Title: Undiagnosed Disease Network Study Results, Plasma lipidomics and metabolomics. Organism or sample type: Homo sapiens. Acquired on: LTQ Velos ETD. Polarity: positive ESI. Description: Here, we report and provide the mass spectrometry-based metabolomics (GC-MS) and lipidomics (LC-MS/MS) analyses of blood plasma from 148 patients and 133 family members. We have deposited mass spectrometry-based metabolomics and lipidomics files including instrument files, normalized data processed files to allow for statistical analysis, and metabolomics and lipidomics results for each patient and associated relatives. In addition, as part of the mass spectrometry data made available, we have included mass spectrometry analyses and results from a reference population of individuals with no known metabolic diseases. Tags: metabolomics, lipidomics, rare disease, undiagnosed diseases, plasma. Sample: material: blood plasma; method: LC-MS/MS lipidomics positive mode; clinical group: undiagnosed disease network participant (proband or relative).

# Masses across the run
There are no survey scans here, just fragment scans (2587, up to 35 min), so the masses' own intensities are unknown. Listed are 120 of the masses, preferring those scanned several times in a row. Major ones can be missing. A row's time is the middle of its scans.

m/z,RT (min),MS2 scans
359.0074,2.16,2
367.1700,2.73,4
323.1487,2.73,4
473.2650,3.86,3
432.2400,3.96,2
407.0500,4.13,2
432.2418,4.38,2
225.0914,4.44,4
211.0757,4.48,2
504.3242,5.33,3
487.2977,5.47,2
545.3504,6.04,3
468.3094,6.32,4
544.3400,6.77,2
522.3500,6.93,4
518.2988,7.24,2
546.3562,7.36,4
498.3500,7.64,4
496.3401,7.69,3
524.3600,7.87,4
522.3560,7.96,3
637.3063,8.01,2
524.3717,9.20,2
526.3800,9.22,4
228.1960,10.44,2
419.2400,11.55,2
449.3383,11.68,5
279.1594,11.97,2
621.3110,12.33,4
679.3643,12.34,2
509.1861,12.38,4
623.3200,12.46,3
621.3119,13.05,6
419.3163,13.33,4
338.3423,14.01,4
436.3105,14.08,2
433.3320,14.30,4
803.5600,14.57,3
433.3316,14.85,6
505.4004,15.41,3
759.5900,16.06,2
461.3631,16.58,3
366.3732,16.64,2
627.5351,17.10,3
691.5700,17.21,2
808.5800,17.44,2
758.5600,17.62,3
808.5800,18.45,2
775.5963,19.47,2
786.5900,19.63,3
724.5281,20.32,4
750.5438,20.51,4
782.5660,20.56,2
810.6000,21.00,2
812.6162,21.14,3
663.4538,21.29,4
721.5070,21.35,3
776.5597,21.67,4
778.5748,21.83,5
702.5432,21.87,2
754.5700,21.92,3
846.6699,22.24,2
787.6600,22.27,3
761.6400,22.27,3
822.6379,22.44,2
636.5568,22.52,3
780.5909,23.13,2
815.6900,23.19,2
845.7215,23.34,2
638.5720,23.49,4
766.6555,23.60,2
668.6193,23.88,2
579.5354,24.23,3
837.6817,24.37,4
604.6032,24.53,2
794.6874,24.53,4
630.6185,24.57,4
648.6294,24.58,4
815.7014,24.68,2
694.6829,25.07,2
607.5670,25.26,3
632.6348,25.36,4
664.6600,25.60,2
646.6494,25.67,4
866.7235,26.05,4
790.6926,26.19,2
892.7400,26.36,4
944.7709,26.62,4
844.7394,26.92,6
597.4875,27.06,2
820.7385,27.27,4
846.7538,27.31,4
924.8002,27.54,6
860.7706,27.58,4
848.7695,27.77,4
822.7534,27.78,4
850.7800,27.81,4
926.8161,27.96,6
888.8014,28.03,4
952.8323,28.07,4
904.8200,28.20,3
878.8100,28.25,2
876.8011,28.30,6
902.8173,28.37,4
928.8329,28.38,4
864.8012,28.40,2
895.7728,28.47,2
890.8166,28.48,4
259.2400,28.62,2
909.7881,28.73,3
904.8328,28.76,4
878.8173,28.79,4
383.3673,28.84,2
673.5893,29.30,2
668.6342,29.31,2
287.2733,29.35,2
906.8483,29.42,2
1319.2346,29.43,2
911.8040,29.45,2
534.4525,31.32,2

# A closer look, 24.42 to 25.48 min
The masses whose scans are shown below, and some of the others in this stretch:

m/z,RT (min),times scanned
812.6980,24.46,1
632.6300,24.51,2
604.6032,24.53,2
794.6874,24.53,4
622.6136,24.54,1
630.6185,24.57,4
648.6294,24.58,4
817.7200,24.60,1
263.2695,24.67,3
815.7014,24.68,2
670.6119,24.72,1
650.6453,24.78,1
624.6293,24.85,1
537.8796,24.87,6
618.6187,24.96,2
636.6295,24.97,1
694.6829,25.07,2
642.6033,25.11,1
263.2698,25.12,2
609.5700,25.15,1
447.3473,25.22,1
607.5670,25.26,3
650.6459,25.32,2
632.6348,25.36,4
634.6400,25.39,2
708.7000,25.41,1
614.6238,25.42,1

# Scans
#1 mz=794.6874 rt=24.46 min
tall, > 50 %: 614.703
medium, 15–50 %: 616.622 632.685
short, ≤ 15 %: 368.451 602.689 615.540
Ion formula C48H92NO7+; adduct and structure open. This scan alone may not settle the call. Some main peaks are unassigned, so the spectrum may be mixed.

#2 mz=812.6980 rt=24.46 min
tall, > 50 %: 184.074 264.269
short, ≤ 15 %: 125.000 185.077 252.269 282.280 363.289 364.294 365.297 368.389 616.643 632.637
Fragments are those of a hexosylceramide. Mass fits HexCer 18:1;O2/24:0, C48H93NO8, as [M+H]+. Double-bond positions are not determined.
Assigned peaks:
  252.269 C17H34N+
  264.269 C18H34N+
  282.280 C18H36NO+
  632.637 C42H82NO2+

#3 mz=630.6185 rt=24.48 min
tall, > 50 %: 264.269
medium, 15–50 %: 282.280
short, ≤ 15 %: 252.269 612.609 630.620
Tentatively the lipid Cer 42:2;O2 (C42H81NO3, [M+H-H2O]+). Estimated probability 0.67.
Assigned peaks:
  252.269 C17H34N+
  264.269 C18H34N+
  282.280 C18H36NO+
  630.620 C42H80NO2+ precursor

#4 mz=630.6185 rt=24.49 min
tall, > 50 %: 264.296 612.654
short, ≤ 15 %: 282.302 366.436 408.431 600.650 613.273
Ion formula C42H80NO2+; adduct and structure open. This scan alone may not settle the call. Some main peaks are unassigned, so the spectrum may be mixed.

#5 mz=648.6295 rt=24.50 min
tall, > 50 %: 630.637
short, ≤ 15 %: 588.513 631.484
Comes out with scan 3, and together they fit one molecule, C42H81NO3, as [M+H-H2O]+ there and [M+H]+ here. That would make the ion C42H82NO3+.

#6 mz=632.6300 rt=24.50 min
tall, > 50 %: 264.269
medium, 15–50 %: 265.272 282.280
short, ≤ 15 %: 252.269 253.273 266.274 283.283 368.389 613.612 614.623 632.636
Reads as inorganic or metal-containing ion. This scan alone may not settle the call. Estimated probability 0.78.

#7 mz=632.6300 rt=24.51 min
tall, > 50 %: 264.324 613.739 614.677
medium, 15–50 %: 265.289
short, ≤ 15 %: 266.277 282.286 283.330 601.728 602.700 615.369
Reads as inorganic or metal-containing ion. This scan alone may not settle the call. Estimated probability 0.78.

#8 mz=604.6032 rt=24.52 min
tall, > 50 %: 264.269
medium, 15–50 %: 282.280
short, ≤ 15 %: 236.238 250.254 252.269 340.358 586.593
Fragments are those of a ceramide. Mass fits Cer 18:1;O2/22:0, C40H79NO3, as [M+H-H2O]+. Double-bond positions are not determined.
Assigned peaks:
  236.238 C16H30N+
  250.254 C17H32N+
  252.269 C17H34N+
  264.269 C18H34N+
  282.280 C18H36NO+

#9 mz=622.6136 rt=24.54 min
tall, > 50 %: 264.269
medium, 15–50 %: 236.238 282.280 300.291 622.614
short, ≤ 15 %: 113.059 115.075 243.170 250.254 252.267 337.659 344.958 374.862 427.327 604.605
Elutes with scan 8, and together they fit one molecule, C40H79NO3, as [M+H-H2O]+ there and [M+H]+ here. [M+H]+ of Cer 18:1;O2/22:0, C40H79NO3 (rule-based lipid annotation). Double-bond positions are not determined.
Assigned peaks:
  113.059 C6H9O2+
  115.075 C6H11O2+
  236.238 C16H30N+
  250.254 C17H32N+
  264.269 C18H34N+
  282.280 C18H36NO+
  300.291 C18H38NO2+
  604.605 C40H78NO2+ (H2O lost)
  622.614 C40H80NO3+ precursor

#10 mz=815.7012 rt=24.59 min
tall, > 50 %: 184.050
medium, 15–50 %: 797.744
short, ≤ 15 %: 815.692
Likely the lipid SM 42:1;O2 (C47H95N2O6P, [M+H]+). This scan alone may not settle the call. Estimated probability 0.78.

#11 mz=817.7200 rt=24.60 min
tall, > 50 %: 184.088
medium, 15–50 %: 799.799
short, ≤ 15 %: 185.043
Likely the lipid SM 42:0;O2 (C47H97N2O6P, [M+H]+). This scan alone may not settle the call. Estimated probability 0.82.

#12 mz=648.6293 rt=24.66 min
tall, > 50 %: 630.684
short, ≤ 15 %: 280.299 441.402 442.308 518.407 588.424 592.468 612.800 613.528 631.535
Comes out with scan 3, and the two masses fit one molecule, C42H81NO3, as [M+H-H2O]+ there and [M+H]+ here. That would make the ion C42H82NO3+.

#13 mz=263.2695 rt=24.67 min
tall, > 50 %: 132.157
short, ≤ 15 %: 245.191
Tentative composition C14H35N2O2+. This scan alone may not settle the call.

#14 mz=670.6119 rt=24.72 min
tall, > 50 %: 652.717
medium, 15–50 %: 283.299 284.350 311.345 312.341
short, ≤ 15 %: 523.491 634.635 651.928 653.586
Ion formula C42H81NNaO3+; adduct and structure open. Another ion of the same compound would help confirm this.

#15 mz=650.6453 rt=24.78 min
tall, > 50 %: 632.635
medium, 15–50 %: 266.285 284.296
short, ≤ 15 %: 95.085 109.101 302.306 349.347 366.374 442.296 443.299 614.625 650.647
Tentatively the lipid Cer 42:1;O2 (C42H83NO3, [M+H]+). Estimated probability 0.67.
Assigned peaks:
  266.285 C18H36N+
  284.296 C18H38NO+
  302.306 C18H40NO2+
  614.625 C42H80NO+ (2 H2O lost)
  632.635 C42H82NO2+ (H2O lost)
  650.647 C42H84NO3+ precursor

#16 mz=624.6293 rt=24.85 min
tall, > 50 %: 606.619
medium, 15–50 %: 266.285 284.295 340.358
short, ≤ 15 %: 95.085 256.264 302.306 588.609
[M+H]+ of Cer 40:0;O2, C40H81NO3; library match, given at the level the spectrum supports. Class: ceramide.
Assigned peaks:
  95.085 C7H11+
  256.264 C16H34NO+
  266.285 C18H36N+
  284.295 C18H38NO+
  302.306 C18H40NO2+
  340.358 C22H46NO+
  588.609 C40H78NO+ (2 H2O lost)
  606.619 C40H80NO2+ (H2O lost)

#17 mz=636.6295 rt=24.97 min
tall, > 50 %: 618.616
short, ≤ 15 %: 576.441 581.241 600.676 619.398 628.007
Ion formula C41H82NO3+; adduct and structure open. This scan alone may not settle the call.

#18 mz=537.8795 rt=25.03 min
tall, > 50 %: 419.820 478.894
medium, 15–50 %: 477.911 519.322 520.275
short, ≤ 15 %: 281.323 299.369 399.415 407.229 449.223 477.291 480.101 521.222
Reads as inorganic or metal-containing ion. Estimated probability 0.80.

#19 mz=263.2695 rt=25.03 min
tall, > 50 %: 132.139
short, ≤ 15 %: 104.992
Tentative composition C14H35N2O2+. Estimated probability 0.74.
Assigned peaks:
  132.139 C7H18NO+

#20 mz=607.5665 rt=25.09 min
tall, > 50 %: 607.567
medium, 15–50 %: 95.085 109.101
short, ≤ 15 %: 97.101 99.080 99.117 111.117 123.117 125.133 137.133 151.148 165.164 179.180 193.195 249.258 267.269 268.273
Ion formula C39H75O4+; adduct and structure open. Estimated probability 1.00. Likely class: Glycerolipids.
Assigned peaks:
  95.085 C7H11+
  97.101 C7H13+
  109.101 C8H13+
  111.117 C8H15+
  123.117 C9H15+
  125.133 C9H17+
  137.133 C10H17+
  151.148 C11H19+
  165.164 C12H21+
  179.180 C13H23+
  249.258 C18H33+
  267.269 C18H35O+
  607.567 C39H75O4+ precursor

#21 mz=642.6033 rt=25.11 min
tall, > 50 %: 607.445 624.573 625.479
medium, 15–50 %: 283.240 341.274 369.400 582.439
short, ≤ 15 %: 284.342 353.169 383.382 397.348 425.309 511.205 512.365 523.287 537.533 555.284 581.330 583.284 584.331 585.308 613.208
Tentative composition C39H80NO5+.

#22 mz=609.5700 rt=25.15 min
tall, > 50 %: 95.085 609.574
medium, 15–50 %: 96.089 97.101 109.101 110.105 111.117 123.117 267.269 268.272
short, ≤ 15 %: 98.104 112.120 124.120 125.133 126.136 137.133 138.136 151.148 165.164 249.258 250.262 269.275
Low-mass fragments fit 165.164 C12H21+, 151.148 C11H19+, 137.133 C10H17+, 125.133 C9H17+, 123.117 C9H15+, 111.117 C8H15+, 109.101 C8H13+, 97.101 C7H13+, 95.085 C7H11+. No formula scored well. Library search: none.

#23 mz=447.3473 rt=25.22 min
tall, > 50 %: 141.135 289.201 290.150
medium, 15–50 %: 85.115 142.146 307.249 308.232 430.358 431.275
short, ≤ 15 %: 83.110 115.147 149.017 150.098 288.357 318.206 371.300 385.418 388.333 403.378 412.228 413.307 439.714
Tentative composition C28H47O4+. Some main peaks are unassigned, so the spectrum may be mixed.

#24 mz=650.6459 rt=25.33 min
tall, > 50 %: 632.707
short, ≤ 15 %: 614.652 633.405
Ion formula C42H84NO3+; adduct and structure open. This scan alone may not settle the call. Some main peaks are unassigned, so the spectrum may be mixed.

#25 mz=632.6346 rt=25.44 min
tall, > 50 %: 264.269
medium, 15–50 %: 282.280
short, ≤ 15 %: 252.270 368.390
Fragments are those of a ceramide. Mass fits Cer 18:1;O2/24:0, C42H83NO3, as [M+H-H2O]+.
Assigned peaks:
  252.270 C17H34N+
  264.269 C18H34N+
  282.280 C18H36NO+

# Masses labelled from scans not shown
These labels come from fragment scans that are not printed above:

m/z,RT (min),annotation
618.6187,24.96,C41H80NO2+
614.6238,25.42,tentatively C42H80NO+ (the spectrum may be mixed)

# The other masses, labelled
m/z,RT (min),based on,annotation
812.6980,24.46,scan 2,"HexCer 18:1;O2/24:0, C48H93NO8 [M+H]+"
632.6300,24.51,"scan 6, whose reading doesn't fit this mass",not assigned
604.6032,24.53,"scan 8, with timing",probably [M+H-H2O]+ of the molecule that gives 622.6136 (Cer 18:1;O2/22:0)
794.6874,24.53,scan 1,probably C48H92NO7+ (the spectrum may be mixed)
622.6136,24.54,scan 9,"Cer 18:1;O2/22:0, C40H79NO3 [M+H]+"
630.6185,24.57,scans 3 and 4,"tentatively Cer 42:2;O2, C42H81NO3 [M+H-H2O]+"
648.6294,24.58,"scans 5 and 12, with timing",probably [M+H]+ of the molecule that gives 630.6185 (tentatively Cer 42:2;O2)
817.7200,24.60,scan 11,"likely SM 42:0;O2, C47H97N2O6P [M+H]+"
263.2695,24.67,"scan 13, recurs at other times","tentatively C14H35N2O2+ (perhaps background, or a peak's tail)"
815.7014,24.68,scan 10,"likely SM 42:1;O2, C47H95N2O6P [M+H]+"
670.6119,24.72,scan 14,probably C42H81NNaO3+
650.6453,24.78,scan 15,"tentatively Cer 42:1;O2, C42H83NO3 [M+H]+"
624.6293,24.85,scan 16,"putatively Cer 40:0;O2, C40H81NO3 [M+H]+"
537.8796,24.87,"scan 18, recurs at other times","probably an inorganic or metal-containing ion (perhaps background, or a peak's tail)"
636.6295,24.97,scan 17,probably C41H82NO3+
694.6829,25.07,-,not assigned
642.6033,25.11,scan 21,tentatively C39H80NO5+
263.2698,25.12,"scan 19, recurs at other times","tentatively C14H35N2O2+ (perhaps background, or a peak's tail)"
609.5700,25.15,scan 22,not assigned
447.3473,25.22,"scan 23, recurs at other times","tentatively C28H47O4+ (the spectrum may be mixed) (perhaps background, or a peak's tail)"
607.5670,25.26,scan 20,C39H75O4+
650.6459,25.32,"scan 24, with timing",probably [M+H]+ of the molecule that gives 632.6348 (Cer 18:1;O2/24:0)
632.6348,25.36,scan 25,"Cer 18:1;O2/24:0, C42H83NO3 [M+H-H2O]+"
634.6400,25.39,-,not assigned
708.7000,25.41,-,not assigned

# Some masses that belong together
- At 24.54 min, 2 masses probably come from one molecule, Cer 18:1;O2/22:0 (C40H79NO3): 622.6136 [M+H]+ and 604.6032 [M+H-H2O]+.
- At 24.57 min, 2 masses probably come from one molecule, tentatively Cer 42:2;O2 (C42H81NO3): 630.6185 [M+H-H2O]+ and 648.6294 [M+H]+.
- At 25.36 min, 2 masses probably come from one molecule, Cer 18:1;O2/24:0 (C42H83NO3): 632.6348 [M+H-H2O]+ and 650.6459 [M+H]+.